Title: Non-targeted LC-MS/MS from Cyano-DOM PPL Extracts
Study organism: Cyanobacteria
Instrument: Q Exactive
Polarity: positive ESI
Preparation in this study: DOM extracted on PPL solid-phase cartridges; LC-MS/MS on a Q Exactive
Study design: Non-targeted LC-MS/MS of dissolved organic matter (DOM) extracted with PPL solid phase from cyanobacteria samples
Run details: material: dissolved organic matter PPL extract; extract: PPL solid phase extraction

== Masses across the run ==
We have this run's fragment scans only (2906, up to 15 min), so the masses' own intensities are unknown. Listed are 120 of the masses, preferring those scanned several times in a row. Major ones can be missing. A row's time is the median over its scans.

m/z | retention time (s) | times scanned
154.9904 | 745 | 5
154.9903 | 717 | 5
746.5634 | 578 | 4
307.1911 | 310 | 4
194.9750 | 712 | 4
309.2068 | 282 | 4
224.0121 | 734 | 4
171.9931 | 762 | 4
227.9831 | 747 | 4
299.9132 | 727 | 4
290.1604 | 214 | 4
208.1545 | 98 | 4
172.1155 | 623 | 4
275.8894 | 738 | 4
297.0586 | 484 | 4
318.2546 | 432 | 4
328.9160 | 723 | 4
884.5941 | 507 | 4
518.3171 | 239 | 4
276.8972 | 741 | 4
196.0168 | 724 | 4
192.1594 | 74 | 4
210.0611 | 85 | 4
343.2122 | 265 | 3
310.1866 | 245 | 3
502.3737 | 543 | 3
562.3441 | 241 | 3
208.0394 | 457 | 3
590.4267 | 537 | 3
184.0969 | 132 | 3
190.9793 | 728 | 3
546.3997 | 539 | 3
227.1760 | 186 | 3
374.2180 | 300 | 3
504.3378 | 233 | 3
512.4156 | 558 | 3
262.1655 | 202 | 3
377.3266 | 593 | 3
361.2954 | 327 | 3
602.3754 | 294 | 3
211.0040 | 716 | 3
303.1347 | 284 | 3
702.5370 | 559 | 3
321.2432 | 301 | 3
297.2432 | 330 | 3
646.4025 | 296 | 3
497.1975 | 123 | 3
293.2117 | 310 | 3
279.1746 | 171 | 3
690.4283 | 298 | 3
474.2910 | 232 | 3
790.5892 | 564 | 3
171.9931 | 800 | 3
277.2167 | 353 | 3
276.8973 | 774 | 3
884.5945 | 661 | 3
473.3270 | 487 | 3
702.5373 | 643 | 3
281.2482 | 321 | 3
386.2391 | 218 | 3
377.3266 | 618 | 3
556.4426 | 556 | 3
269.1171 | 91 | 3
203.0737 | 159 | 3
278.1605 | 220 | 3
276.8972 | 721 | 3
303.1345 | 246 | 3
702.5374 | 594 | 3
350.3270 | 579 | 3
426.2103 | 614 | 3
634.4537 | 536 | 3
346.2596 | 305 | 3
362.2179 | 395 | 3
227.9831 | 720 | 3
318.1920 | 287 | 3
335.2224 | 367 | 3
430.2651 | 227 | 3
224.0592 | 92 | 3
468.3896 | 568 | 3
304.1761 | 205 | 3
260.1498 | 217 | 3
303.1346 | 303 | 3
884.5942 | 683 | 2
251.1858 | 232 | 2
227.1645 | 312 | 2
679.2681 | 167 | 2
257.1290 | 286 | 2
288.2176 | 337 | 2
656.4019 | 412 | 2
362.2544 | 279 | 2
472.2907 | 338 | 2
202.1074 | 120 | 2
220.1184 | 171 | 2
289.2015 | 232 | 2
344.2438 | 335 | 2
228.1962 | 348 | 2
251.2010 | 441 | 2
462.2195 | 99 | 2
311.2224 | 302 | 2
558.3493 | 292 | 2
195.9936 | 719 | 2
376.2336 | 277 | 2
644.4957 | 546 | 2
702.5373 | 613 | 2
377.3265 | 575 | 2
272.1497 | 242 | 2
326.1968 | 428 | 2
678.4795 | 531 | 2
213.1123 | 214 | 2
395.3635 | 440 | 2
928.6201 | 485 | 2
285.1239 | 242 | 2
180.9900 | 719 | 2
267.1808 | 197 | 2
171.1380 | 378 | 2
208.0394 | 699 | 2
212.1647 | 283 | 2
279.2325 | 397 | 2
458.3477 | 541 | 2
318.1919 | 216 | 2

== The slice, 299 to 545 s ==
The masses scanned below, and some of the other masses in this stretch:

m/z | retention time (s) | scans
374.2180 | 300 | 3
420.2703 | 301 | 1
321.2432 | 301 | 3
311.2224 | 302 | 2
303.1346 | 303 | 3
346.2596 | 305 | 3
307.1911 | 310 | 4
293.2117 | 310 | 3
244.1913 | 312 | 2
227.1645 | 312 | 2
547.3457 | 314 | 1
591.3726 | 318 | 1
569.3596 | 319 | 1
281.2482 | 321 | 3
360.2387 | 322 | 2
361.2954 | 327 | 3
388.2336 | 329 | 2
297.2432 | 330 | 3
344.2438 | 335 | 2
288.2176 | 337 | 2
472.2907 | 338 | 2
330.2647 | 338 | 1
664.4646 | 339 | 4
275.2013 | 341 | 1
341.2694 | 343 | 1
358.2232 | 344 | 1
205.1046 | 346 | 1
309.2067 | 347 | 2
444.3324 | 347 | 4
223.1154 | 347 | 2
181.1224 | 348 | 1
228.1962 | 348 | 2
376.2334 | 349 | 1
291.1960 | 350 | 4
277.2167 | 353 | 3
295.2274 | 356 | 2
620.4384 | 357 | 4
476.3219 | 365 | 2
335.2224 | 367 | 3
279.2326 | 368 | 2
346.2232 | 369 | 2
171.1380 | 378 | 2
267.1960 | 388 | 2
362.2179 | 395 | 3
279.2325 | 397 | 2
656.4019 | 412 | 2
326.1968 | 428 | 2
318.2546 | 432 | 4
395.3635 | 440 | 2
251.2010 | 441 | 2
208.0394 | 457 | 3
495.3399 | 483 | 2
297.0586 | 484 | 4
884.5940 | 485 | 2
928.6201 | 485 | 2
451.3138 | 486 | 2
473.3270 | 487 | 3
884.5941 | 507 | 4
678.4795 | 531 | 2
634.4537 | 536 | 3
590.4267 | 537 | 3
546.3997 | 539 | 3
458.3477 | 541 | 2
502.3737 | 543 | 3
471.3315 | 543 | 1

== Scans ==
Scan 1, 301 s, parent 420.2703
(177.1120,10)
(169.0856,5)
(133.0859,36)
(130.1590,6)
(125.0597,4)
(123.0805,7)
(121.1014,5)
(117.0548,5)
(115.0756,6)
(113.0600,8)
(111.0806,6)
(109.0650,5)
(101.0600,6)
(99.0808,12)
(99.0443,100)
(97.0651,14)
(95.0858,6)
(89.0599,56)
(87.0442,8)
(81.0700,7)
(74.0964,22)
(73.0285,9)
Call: Candidate ion formulas, none certain: C19H38N3O7+, score 0.78. Assuming C19H38N3O7+: assigned product ions: 177.1120 C8H17O4+, 169.0856 C9H13O3+, 133.0859 C6H13O3+, 130.1590 C8H20N+, 125.0597 C7H9O2+, 123.0805 C8H11O+, 121.1014 C9H13+, 117.0548 C5H9O3+, 115.0756 C6H11O2+, 113.0600 C6H9O2+, 111.0806 C7H11O+, 109.0650 C7H9O+, 101.0600 C5H9O2+, 99.0808 C6H11O+, 99.0443 C5H7O2+, 97.0651 C6H9O+, 95.0858 C7H11+, 89.0599 C4H9O2+, 87.0442 C4H7O2+, 81.0700 C6H9+, 74.0964 C4H12N+, 73.0285 C3H5O2+.

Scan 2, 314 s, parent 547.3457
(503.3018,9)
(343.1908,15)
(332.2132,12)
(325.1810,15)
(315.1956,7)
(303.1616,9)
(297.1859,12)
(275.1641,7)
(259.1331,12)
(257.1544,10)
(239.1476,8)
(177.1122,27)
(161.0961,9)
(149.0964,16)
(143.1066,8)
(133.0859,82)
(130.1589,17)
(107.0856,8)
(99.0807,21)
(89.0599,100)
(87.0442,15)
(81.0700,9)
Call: Small ions: 149.0964 C10H13O+, 143.1066 C8H15O2+, 133.0859 C6H13O3+, 130.1589 C8H20N+, 107.0856 C8H11+, 99.0807 C6H11O+, 89.0599 C4H9O2+, 87.0442 C4H7O2+, 81.0700 C6H9+.

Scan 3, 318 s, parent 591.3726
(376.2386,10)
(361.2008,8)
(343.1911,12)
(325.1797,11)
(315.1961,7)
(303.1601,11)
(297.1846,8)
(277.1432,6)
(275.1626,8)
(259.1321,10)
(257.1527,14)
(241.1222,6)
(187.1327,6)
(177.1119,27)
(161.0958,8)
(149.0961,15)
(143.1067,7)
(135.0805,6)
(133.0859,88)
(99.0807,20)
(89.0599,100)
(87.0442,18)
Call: Small ions: 149.0961 C10H13O+, 143.1067 C8H15O2+, 135.0805 C9H11O+, 133.0859 C6H13O3+, 99.0807 C6H11O+, 89.0599 C4H9O2+, 87.0442 C4H7O2+.

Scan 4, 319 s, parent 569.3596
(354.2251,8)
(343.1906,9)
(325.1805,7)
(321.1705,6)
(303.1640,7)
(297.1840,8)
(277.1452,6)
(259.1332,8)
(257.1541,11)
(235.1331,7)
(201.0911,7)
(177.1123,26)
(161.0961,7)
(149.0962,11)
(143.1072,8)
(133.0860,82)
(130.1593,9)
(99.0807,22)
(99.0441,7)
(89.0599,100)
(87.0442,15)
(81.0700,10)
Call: Small ions: 149.0962 C10H13O+, 143.1072 C8H15O2+, 133.0860 C6H13O3+, 130.1593 C8H20N+, 99.0807 C6H11O+, 99.0441 C5H7O2+, 89.0599 C4H9O2+, 87.0442 C4H7O2+, 81.0700 C6H9+.

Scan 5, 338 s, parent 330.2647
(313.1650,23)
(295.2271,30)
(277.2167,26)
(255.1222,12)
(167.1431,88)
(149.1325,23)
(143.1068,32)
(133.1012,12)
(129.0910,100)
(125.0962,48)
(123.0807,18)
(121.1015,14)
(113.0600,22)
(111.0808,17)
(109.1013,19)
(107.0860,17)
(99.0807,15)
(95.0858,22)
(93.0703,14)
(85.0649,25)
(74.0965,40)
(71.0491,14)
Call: Composition C18H36NO4+; not identified further. (p = 0.94).
Peak formulas, by exact mass: 295.2271 C18H31O3+ (H2O + NH3 lost) | 277.2167 C18H29O2+ (2 H2O + NH3 lost) | 167.1431 C11H19O+ | 149.1325 C11H17+ | 143.1068 C8H15O2+ | 133.1012 C10H13+ | 129.0910 C7H13O2+ | 125.0962 C8H13O+ | 123.0807 C8H11O+ | 121.1015 C9H13+ | 113.0600 C6H9O2+ | 111.0808 C7H11O+ | 109.1013 C8H13+ | 107.0860 C8H11+ | 99.0807 C6H11O+ | 95.0858 C7H11+ | 93.0703 C7H9+ | 85.0649 C5H9O+ | 71.0491 C4H7O+

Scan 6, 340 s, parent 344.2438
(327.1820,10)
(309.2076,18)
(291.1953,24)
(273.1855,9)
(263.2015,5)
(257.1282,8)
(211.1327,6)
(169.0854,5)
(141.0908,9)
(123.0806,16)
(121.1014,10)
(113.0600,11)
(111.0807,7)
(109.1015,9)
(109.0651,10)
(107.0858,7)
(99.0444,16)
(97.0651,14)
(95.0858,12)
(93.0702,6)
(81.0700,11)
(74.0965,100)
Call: Composition C18H34NO5+; not identified further. (p = 1.00).
Peak formulas, by exact mass: 291.1953 C18H27O3+ (2 H2O + NH3 lost) | 273.1855 C18H25O2+ | 263.2015 C17H27O2+ | 211.1327 C12H19O3+ | 169.0854 C9H13O3+ | 141.0908 C8H13O2+ | 123.0806 C8H11O+ | 121.1014 C9H13+ | 113.0600 C6H9O2+ | 111.0807 C7H11O+ | 109.1015 C8H13+ | 109.0651 C7H9O+ | 107.0858 C8H11+ | 99.0444 C5H7O2+ | 97.0651 C6H9O+ | 95.0858 C7H11+ | 93.0702 C7H9+ | 81.0700 C6H9+

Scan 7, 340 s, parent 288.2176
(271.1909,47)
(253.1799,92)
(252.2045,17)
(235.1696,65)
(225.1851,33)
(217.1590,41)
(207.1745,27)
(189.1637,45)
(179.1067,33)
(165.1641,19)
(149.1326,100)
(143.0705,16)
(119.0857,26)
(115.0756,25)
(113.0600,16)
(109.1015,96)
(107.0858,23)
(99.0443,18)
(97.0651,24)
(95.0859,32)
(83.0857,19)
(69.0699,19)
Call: C15H30NO4+; most likely C15H26O4 as [M+NH4]+. No structure assigned. (p = 0.99).
Peak formulas, by exact mass: 271.1909 C15H27O4+ (NH3 lost) | 253.1799 C15H25O3+ (H2O + NH3 lost) | 235.1696 C15H23O2+ (2 H2O + NH3 lost) | 225.1851 C14H25O2+ (CH5NO2 lost) | 217.1590 C15H21O+ | 207.1745 C14H23O+ | 189.1637 C14H21+ | 165.1641 C12H21+ | 149.1326 C11H17+ | 143.0705 C7H11O3+ | 119.0857 C9H11+ | 115.0756 C6H11O2+ | 113.0600 C6H9O2+ | 109.1015 C8H13+ | 107.0858 C8H11+ | 99.0443 C5H7O2+ | 97.0651 C6H9O+ | 95.0859 C7H11+ | 83.0857 C6H11+ | 69.0699 C5H9+

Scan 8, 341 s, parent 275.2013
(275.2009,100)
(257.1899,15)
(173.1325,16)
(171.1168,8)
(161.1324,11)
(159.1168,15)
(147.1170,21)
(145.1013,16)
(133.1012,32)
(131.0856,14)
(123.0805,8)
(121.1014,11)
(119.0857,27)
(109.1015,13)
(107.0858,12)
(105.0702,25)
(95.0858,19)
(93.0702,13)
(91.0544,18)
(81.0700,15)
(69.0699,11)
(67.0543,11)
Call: Composition C18H27O2+; not identified further. (p = 1.00). Class: Fatty Acyls.
Peak formulas, by exact mass: 275.2009 C18H27O2+ precursor | 257.1899 C18H25O+ (H2O lost) | 173.1325 C13H17+ | 171.1168 C13H15+ | 161.1324 C12H17+ | 159.1168 C12H15+ | 147.1170 C11H15+ | 145.1013 C11H13+ | 133.1012 C10H13+ | 131.0856 C10H11+ | 123.0805 C8H11O+ | 121.1014 C9H13+ | 119.0857 C9H11+ | 109.1015 C8H13+ | 107.0858 C8H11+ | 105.0702 C8H9+ | 95.0858 C7H11+ | 93.0702 C7H9+ | 91.0544 C7H7+ | 81.0700 C6H9+ | 69.0699 C5H9+ | 67.0543 C5H7+

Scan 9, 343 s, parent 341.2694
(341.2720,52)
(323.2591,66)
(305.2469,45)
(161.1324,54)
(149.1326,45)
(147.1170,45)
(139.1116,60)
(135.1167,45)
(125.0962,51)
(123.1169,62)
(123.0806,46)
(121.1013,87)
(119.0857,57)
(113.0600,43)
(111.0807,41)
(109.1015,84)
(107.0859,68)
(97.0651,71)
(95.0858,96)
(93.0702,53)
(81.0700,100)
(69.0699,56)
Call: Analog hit: FA 18:2;O | [M+H]+ | delta +44.0262 | +C2H4O. (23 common, 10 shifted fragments) Ion C20H37O4+, neutral C20H36O4. The scaffold is a hypothesis.
Peak formulas, by exact mass: 341.2720 C20H37O4+ precursor | 323.2591 C20H35O3+ (H2O lost) | 305.2469 C20H33O2+ (2 H2O lost) | 161.1324 C12H17+ | 149.1326 C11H17+ | 147.1170 C11H15+ | 139.1116 C9H15O+ | 135.1167 C10H15+ | 125.0962 C8H13O+ | 123.1169 C9H15+ | 123.0806 C8H11O+ | 121.1013 C9H13+ | 119.0857 C9H11+ | 113.0600 C6H9O2+ | 111.0807 C7H11O+ | 109.1015 C8H13+ | 107.0859 C8H11+ | 97.0651 C6H9O+ | 95.0858 C7H11+ | 93.0702 C7H9+ | 81.0700 C6H9+ | 69.0699 C5H9+

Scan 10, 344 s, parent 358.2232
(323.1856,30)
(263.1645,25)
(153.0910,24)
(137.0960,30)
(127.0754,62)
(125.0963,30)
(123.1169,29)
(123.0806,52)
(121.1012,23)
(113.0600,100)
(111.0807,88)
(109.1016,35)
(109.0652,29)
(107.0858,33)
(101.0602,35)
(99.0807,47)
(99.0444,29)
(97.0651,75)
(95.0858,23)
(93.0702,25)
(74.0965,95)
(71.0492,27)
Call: Composition C18H32NO6+; not identified further. (p = 0.97).
Peak formulas, by exact mass: 323.1856 C18H27O5+ (H2O + NH3 lost) | 263.1645 C16H23O3+ | 153.0910 C9H13O2+ | 137.0960 C9H13O+ | 127.0754 C7H11O2+ | 125.0963 C8H13O+ | 123.1169 C9H15+ | 123.0806 C8H11O+ | 121.1012 C9H13+ | 113.0600 C6H9O2+ | 111.0807 C7H11O+ | 109.1016 C8H13+ | 109.0652 C7H9O+ | 107.0858 C8H11+ | 101.0602 C5H9O2+ | 99.0807 C6H11O+ | 99.0444 C5H7O2+ | 97.0651 C6H9O+ | 95.0858 C7H11+ | 93.0702 C7H9+ | 71.0492 C4H7O+

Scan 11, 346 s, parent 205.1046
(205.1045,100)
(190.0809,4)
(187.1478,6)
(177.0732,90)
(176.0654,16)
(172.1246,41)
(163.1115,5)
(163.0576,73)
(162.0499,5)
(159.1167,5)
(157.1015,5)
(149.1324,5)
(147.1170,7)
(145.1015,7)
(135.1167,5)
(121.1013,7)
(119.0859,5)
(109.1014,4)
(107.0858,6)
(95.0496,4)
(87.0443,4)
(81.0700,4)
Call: Composition C13H17S+; not identified further. (p = 0.99).
Peak formulas, by exact mass: 205.1045 C13H17S+ precursor | 177.0732 C11H13S+ (C2H4 lost) | 176.0654 C11H12S+• | 172.1246 C13H16+• | 163.0576 C10H11S+ (C3H6 lost) | 159.1167 C12H15+ (CH2S lost) | 157.1015 C12H13+ (CH4S lost) | 147.1170 C11H15+ (C2H2S lost) | 145.1015 C11H13+ (C2H4S lost) | 135.1167 C10H15+ (C3H2S lost) | 121.1013 C9H13+ (C4H4S lost) | 119.0859 C9H11+ (C4H6S lost) | 109.1014 C8H13+ (C5H4S lost) | 107.0858 C8H11+ (C5H6S lost) | 81.0700 C6H9+

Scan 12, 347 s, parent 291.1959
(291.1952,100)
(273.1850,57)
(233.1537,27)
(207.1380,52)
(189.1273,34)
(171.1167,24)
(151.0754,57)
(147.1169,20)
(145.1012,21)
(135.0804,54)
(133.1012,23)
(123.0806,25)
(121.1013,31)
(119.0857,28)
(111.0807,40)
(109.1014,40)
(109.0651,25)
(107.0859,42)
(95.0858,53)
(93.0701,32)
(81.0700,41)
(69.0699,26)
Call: Composition C18H27O3+; not identified further. (p = 0.99).
Peak formulas, by exact mass: 291.1952 C18H27O3+ precursor | 273.1850 C18H25O2+ (H2O lost) | 233.1537 C15H21O2+ (C3H6O lost) | 207.1380 C13H19O2+ (C5H8O lost) | 189.1273 C13H17O+ | 171.1167 C13H15+ | 151.0754 C9H11O2+ | 147.1169 C11H15+ | 145.1012 C11H13+ | 135.0804 C9H11O+ | 133.1012 C10H13+ | 123.0806 C8H11O+ | 121.1013 C9H13+ | 119.0857 C9H11+ | 111.0807 C7H11O+ | 109.1014 C8H13+ | 109.0651 C7H9O+ | 107.0859 C8H11+ | 95.0858 C7H11+ | 93.0701 C7H9+ | 81.0700 C6H9+ | 69.0699 C5H9+

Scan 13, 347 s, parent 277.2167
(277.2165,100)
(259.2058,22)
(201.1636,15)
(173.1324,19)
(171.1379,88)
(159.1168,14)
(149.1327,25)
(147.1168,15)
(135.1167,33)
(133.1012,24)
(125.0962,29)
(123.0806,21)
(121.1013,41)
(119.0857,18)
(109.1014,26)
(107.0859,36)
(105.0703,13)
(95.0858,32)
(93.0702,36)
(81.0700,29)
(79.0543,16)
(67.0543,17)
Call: Composition C18H29O2+; not identified further. Possibly formed in the source. (p = 1.00).
Peak formulas, by exact mass: 277.2165 C18H29O2+ precursor | 259.2058 C18H27O+ (H2O lost) | 201.1636 C15H21+ (C3H8O2 lost) | 173.1324 C13H17+ | 171.1379 C10H19O2+ | 159.1168 C12H15+ | 149.1327 C11H17+ | 147.1168 C11H15+ | 135.1167 C10H15+ | 133.1012 C10H13+ | 125.0962 C8H13O+ | 123.0806 C8H11O+ | 121.1013 C9H13+ | 119.0857 C9H11+ | 109.1014 C8H13+ | 107.0859 C8H11+ | 105.0703 C8H9+ | 95.0858 C7H11+ | 93.0702 C7H9+ | 81.0700 C6H9+ | 79.0543 C6H7+ | 67.0543 C5H7+

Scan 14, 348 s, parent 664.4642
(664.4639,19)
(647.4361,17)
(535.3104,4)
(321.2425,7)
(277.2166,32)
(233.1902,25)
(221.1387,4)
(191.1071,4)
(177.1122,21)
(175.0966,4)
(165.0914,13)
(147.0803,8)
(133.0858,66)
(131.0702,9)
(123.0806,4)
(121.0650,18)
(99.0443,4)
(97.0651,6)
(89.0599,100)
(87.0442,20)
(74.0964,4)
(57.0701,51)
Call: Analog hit: Nonoxynol-9 | CCCCCCCCCc1ccc(OCCOCCOCCOCCOCCOCCOCCOCCOCCO)cc1 | [M+NH4]+ | delta +30.0106 | +CH2O. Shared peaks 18, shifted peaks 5. Ion C34H66NO11+, neutral C34H62O11. The scaffold is a hypothesis.
Peak formulas, by exact mass: 664.4639 C34H66NO11+ precursor | 647.4361 C34H63O11+ (NH3 lost) | 321.2425 C20H33O3+ | 277.2166 C18H29O2+ | 221.1387 C10H21O5+ | 191.1071 C12H15O2+ | 177.1122 C8H17O4+ | 175.0966 C8H15O4+ | 165.0914 C10H13O2+ | 147.0803 C10H11O+ | 133.0858 C6H13O3+ | 131.0702 C6H11O3+ | 123.0806 C8H11O+ | 121.0650 C8H9O+ | 89.0599 C4H9O2+ | 87.0442 C4H7O2+ | 57.0701 C4H9+

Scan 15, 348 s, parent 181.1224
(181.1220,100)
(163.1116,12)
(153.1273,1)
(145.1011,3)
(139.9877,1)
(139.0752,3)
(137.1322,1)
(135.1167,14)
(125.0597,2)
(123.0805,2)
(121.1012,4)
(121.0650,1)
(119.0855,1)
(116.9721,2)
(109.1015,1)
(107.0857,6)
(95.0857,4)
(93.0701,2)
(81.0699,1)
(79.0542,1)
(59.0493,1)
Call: Level 2: Dihydroactinidiolide | C11H16O2 | [M+H]+ | CC1(C)CCCC2(C)OC(=O)C=C12. Class: Organoheterocyclic compounds > Benzofurans.
Peak formulas, by exact mass: 181.1220 C11H17O2+ precursor | 163.1116 C11H15O+ (H2O lost) | 153.1273 C10H17O+ (CO lost) | 145.1011 C11H13+ (2 H2O lost) | 139.0752 C8H11O2+ (C3H6 lost) | 137.1322 C10H17+ (CO2 lost) | 135.1167 C10H15+ (CH2O2 lost) | 125.0597 C7H9O2+ (C4H8 lost) | 123.0805 C8H11O+ (C3H6O lost) | 121.1012 C9H13+ (C2H4O2 lost) | 119.0855 C9H11+ (C2H6O2 lost) | 109.1015 C8H13+ (C3H4O2 lost) | 107.0857 C8H11+ (C3H6O2 lost) | 95.0857 C7H11+ (C4H6O2 lost) | 93.0701 C7H9+ (C4H8O2 lost) | 81.0699 C6H9+ | 59.0493 C3H7O+

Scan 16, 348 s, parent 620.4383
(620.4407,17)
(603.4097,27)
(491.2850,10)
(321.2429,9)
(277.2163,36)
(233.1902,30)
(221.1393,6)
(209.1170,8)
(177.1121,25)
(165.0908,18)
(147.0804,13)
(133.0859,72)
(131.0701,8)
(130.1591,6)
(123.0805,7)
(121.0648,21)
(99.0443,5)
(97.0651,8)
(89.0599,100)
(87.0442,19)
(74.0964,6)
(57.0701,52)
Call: Composition C32H62NO10+; not identified further. (p = 1.00).
Peak formulas, by exact mass: 620.4407 C32H62NO10+ precursor | 603.4097 C32H59O10+ (NH3 lost) | 491.2850 C24H43O10+ | 321.2429 C20H33O3+ | 277.2163 C18H29O2+ | 233.1902 C16H25O+ | 221.1393 C10H21O5+ | 209.1170 C12H17O3+ | 177.1121 C8H17O4+ | 165.0908 C10H13O2+ | 147.0804 C10H11O+ | 133.0859 C6H13O3+ | 131.0701 C6H11O3+ | 123.0805 C8H11O+ | 121.0648 C8H9O+ | 99.0443 C5H7O2+ | 97.0651 C6H9O+ | 89.0599 C4H9O2+ | 87.0442 C4H7O2+ | 57.0701 C4H9+

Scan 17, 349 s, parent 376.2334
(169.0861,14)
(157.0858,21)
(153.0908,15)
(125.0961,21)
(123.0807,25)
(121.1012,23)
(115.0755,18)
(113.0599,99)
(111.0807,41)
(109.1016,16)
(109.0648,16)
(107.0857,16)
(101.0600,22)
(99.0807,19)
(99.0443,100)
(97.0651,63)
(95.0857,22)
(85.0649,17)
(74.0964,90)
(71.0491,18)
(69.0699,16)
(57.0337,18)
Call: Composition C18H34NO7+; not identified further. (p = 0.94).
Peak formulas, by exact mass: 169.0861 C9H13O3+ | 157.0858 C8H13O3+ | 153.0908 C9H13O2+ | 125.0961 C8H13O+ | 123.0807 C8H11O+ | 121.1012 C9H13+ | 115.0755 C6H11O2+ | 113.0599 C6H9O2+ | 111.0807 C7H11O+ | 109.1016 C8H13+ | 109.0648 C7H9O+ | 107.0857 C8H11+ | 101.0600 C5H9O2+ | 99.0807 C6H11O+ | 99.0443 C5H7O2+ | 97.0651 C6H9O+ | 95.0857 C7H11+ | 85.0649 C5H9O+ | 71.0491 C4H7O+ | 69.0699 C5H9+ | 57.0337 C3H5O+

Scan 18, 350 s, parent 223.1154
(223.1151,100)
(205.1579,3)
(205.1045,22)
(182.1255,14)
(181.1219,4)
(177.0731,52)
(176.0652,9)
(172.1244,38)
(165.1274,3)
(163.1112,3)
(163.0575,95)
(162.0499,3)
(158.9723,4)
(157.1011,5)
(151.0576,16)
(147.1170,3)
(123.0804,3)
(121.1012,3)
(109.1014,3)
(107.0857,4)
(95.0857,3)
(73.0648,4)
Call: Ion formula probably C13H19OS+. (p = 0.82).
Peak formulas, by exact mass: 223.1151 C13H19OS+ precursor | 205.1045 C13H17S+ (H2O lost) | 177.0731 C11H13S+ (C2H6O lost) | 172.1244 C13H16+• | 163.0575 C10H11S+ (C3H8O lost) | 157.1011 C12H13+ | 151.0576 C9H11S+ (C4H8O lost) | 107.0857 C8H11+ | 73.0648 C4H9O+

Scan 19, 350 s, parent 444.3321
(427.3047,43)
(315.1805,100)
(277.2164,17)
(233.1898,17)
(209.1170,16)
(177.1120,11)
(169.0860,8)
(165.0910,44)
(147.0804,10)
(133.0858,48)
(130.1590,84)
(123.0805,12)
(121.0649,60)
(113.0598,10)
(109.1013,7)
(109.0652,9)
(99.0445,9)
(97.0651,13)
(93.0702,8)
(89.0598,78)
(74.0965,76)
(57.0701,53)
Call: Composition C24H46NO6+; not identified further. (p = 0.98).
Peak formulas, by exact mass: 427.3047 C24H43O6+ (NH3 lost) | 315.1805 C16H27O6+ | 233.1898 C16H25O+ | 209.1170 C12H17O3+ | 169.0860 C9H13O3+ | 165.0910 C10H13O2+ | 147.0804 C10H11O+ | 123.0805 C8H11O+ | 121.0649 C8H9O+ | 113.0598 C6H9O2+ | 109.1013 C8H13+ | 109.0652 C7H9O+ | 99.0445 C5H7O2+ | 97.0651 C6H9O+ | 93.0702 C7H9+ | 57.0701 C4H9+

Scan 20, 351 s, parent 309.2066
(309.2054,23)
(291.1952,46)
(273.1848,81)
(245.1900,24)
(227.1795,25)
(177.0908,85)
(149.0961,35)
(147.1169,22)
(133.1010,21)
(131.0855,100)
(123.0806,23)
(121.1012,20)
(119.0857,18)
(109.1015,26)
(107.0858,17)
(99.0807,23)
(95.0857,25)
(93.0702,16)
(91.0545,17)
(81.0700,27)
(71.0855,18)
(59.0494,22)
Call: Composition C18H29O4+; not identified further. (p = 0.99).
Chance of each structure: CCCCCC(=O)CCC1C(O)CC(O)C1CC=CCC(=O)O as [M+H-H2O]+ 22% | CCCCCC(=O)CCC1C(=O)CCC1CC=CCC(=O)O as [M+H]+ (in silico) 4% | none of these 74%
Peak formulas, by exact mass: 309.2054 C18H29O4+ precursor | 291.1952 C18H27O3+ (H2O lost) | 273.1848 C18H25O2+ (2 H2O lost) | 245.1900 C17H25O+ (CH2O2 + H2O lost) | 227.1795 C17H23+ | 177.0908 C11H13O2+ | 149.0961 C10H13O+ | 147.1169 C11H15+ | 133.1010 C10H13+ | 131.0855 C10H11+ | 123.0806 C8H11O+ | 121.1012 C9H13+ | 119.0857 C9H11+ | 109.1015 C8H13+ | 107.0858 C8H11+ | 99.0807 C6H11O+ | 95.0857 C7H11+ | 93.0702 C7H9+ | 91.0545 C7H7+ | 81.0700 C6H9+ | 71.0855 C5H11+ | 59.0494 C3H7O+

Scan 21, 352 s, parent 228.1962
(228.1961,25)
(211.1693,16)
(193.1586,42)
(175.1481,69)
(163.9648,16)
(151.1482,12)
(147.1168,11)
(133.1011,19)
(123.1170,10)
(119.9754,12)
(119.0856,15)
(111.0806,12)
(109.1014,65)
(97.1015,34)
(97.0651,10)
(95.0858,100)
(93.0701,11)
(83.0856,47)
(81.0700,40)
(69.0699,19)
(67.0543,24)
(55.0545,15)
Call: Composition C13H26NO2+; not identified further. (p = 1.00). Class: Fatty Acyls.
Peak formulas, by exact mass: 228.1961 C13H26NO2+ precursor | 211.1693 C13H23O2+ (NH3 lost) | 193.1586 C13H21O+ (H2O + NH3 lost) | 175.1481 C13H19+ (2 H2O + NH3 lost) | 151.1482 C11H19+ (C2H7NO2 lost) | 147.1168 C11H15+ | 133.1011 C10H13+ | 123.1170 C9H15+ | 119.0856 C9H11+ | 111.0806 C7H11O+ | 109.1014 C8H13+ | 97.1015 C7H13+ | 97.0651 C6H9O+ | 95.0858 C7H11+ | 93.0701 C7H9+ | 83.0856 C6H11+ | 81.0700 C6H9+ | 69.0699 C5H9+ | 67.0543 C5H7+ | 55.0545 C4H7+

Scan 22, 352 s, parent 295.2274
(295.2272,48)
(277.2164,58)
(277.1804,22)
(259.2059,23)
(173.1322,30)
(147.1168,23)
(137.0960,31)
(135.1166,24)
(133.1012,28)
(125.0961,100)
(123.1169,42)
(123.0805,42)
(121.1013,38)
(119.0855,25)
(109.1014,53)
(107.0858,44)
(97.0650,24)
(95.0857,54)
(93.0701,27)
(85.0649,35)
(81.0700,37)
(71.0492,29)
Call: Composition C18H31O3+; not identified further. (p = 1.00).
Peak formulas, by exact mass: 295.2272 C18H31O3+ precursor | 277.2164 C18H29O2+ (H2O lost) | 259.2059 C18H27O+ (2 H2O lost) | 147.1168 C11H15+ | 137.0960 C9H13O+ | 135.1166 C10H15+ | 133.1012 C10H13+ | 125.0961 C8H13O+ | 123.1169 C9H15+ | 123.0805 C8H11O+ | 121.1013 C9H13+ | 119.0855 C9H11+ | 109.1014 C8H13+ | 107.0858 C8H11+ | 97.0650 C6H9O+ | 95.0857 C7H11+ | 93.0701 C7H9+ | 85.0649 C5H9O+ | 81.0700 C6H9+ | 71.0492 C4H7O+

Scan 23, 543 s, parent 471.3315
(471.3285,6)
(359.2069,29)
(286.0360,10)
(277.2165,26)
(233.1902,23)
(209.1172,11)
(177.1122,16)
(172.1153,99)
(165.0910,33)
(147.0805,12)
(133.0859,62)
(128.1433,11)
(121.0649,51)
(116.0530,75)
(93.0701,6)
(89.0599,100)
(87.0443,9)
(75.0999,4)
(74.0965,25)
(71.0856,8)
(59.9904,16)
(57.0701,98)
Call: Likely CC(C)(C)CC(C)(C)c1ccc(OCCOCCOCCOCCOCCOCCO)cc1 (C26H46O7, [M+H]+). (p = 0.72).
Chance of each structure for C26H46O7 [M+H]+: CC(C)(C)CC(C)(C)c1ccc(OCCOCCOCCOCCOCCOCCO)cc1 72% | none of these 28%
Peak formulas, by exact mass: 471.3285 C26H47O7+ precursor | 359.2069 C18H31O7+ | 277.2165 C18H29O2+ | 233.1902 C16H25O+ | 209.1172 C12H17O3+ | 165.0910 C10H13O2+ | 147.0805 C10H11O+ | 121.0649 C8H9O+ | 93.0701 C7H9+ | 87.0443 C4H7O2+ | 71.0856 C5H11+ | 57.0701 C4H9+

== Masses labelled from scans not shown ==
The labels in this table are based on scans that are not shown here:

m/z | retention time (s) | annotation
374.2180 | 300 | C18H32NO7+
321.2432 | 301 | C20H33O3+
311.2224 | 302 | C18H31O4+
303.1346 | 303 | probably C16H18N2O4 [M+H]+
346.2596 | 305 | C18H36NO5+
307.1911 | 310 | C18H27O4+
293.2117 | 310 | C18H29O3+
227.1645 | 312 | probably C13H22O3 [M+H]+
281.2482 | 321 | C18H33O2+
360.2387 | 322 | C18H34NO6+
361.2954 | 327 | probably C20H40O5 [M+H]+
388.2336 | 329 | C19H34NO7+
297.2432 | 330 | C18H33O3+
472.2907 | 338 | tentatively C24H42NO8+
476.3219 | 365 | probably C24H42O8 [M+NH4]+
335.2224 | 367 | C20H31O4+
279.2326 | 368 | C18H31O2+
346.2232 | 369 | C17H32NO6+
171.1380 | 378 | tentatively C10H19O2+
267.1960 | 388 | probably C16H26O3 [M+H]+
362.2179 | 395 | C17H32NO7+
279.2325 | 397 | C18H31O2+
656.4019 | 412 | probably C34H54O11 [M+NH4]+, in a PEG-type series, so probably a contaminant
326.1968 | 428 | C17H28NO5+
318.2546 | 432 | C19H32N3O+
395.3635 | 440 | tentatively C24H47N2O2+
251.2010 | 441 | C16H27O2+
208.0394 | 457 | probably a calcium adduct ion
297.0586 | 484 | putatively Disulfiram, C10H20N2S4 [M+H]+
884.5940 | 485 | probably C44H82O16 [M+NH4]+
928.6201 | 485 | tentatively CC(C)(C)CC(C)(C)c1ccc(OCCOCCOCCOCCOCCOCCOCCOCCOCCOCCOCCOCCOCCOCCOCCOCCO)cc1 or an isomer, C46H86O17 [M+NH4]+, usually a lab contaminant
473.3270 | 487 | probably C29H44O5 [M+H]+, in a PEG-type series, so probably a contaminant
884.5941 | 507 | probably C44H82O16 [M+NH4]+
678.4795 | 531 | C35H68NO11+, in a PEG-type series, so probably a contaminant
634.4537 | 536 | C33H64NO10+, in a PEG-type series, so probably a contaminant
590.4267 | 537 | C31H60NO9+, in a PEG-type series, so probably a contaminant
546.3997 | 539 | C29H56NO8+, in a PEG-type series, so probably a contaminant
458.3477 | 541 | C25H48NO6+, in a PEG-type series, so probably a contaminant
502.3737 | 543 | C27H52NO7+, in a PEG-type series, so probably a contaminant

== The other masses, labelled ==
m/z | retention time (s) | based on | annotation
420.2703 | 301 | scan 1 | not assigned
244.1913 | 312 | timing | probably [M+NH4]+ of the molecule that gives 227.1645 (C13H22O3)
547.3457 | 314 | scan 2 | not assigned
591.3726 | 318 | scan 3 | not assigned
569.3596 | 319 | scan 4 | not assigned
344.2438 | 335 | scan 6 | C18H34NO5+
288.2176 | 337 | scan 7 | probably C15H26O4 [M+NH4]+
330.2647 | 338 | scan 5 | C18H36NO4+
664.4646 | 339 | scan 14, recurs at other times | probably C34H62O11 [M+NH4]+ (perhaps background, or a peak's tail)
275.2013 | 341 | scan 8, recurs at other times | C18H27O2+ (perhaps background, or a peak's tail)
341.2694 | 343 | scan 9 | probably C20H36O4 [M+H]+
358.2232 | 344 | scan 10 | C18H32NO6+
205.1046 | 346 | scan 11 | C13H17S+
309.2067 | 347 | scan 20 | C18H29O4+
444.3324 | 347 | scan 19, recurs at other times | C24H46NO6+ (perhaps background, or a peak's tail)
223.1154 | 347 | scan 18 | tentatively C13H19OS+
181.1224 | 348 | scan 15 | putatively Dihydroactinidiolide, C11H16O2 [M+H]+
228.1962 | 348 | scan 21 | C13H26NO2+
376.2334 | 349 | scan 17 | C18H34NO7+
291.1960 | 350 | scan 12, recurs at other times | C18H27O3+ (perhaps background, or a peak's tail)
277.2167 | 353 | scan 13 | C18H29O2+
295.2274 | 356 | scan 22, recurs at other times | C18H31O3+ (perhaps background, or a peak's tail)
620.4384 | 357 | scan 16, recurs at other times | C32H62NO10+ (perhaps background, or a peak's tail)
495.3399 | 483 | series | probably a PEG-type polymer or detergent, in a series with steps of C2H4O
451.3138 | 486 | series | probably a PEG-type polymer or detergent, in a series with steps of C2H4O
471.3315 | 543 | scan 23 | likely CC(C)(C)CC(C)(C)c1ccc(OCCOCCOCCOCCOCCOCCO)cc1, C26H46O7 [M+H]+, usually a lab contaminant

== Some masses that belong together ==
- At 312 s, 2 masses probably come from one molecule, C13H22O3: 227.1645 [M+H]+ and 244.1913 [M+NH4]+.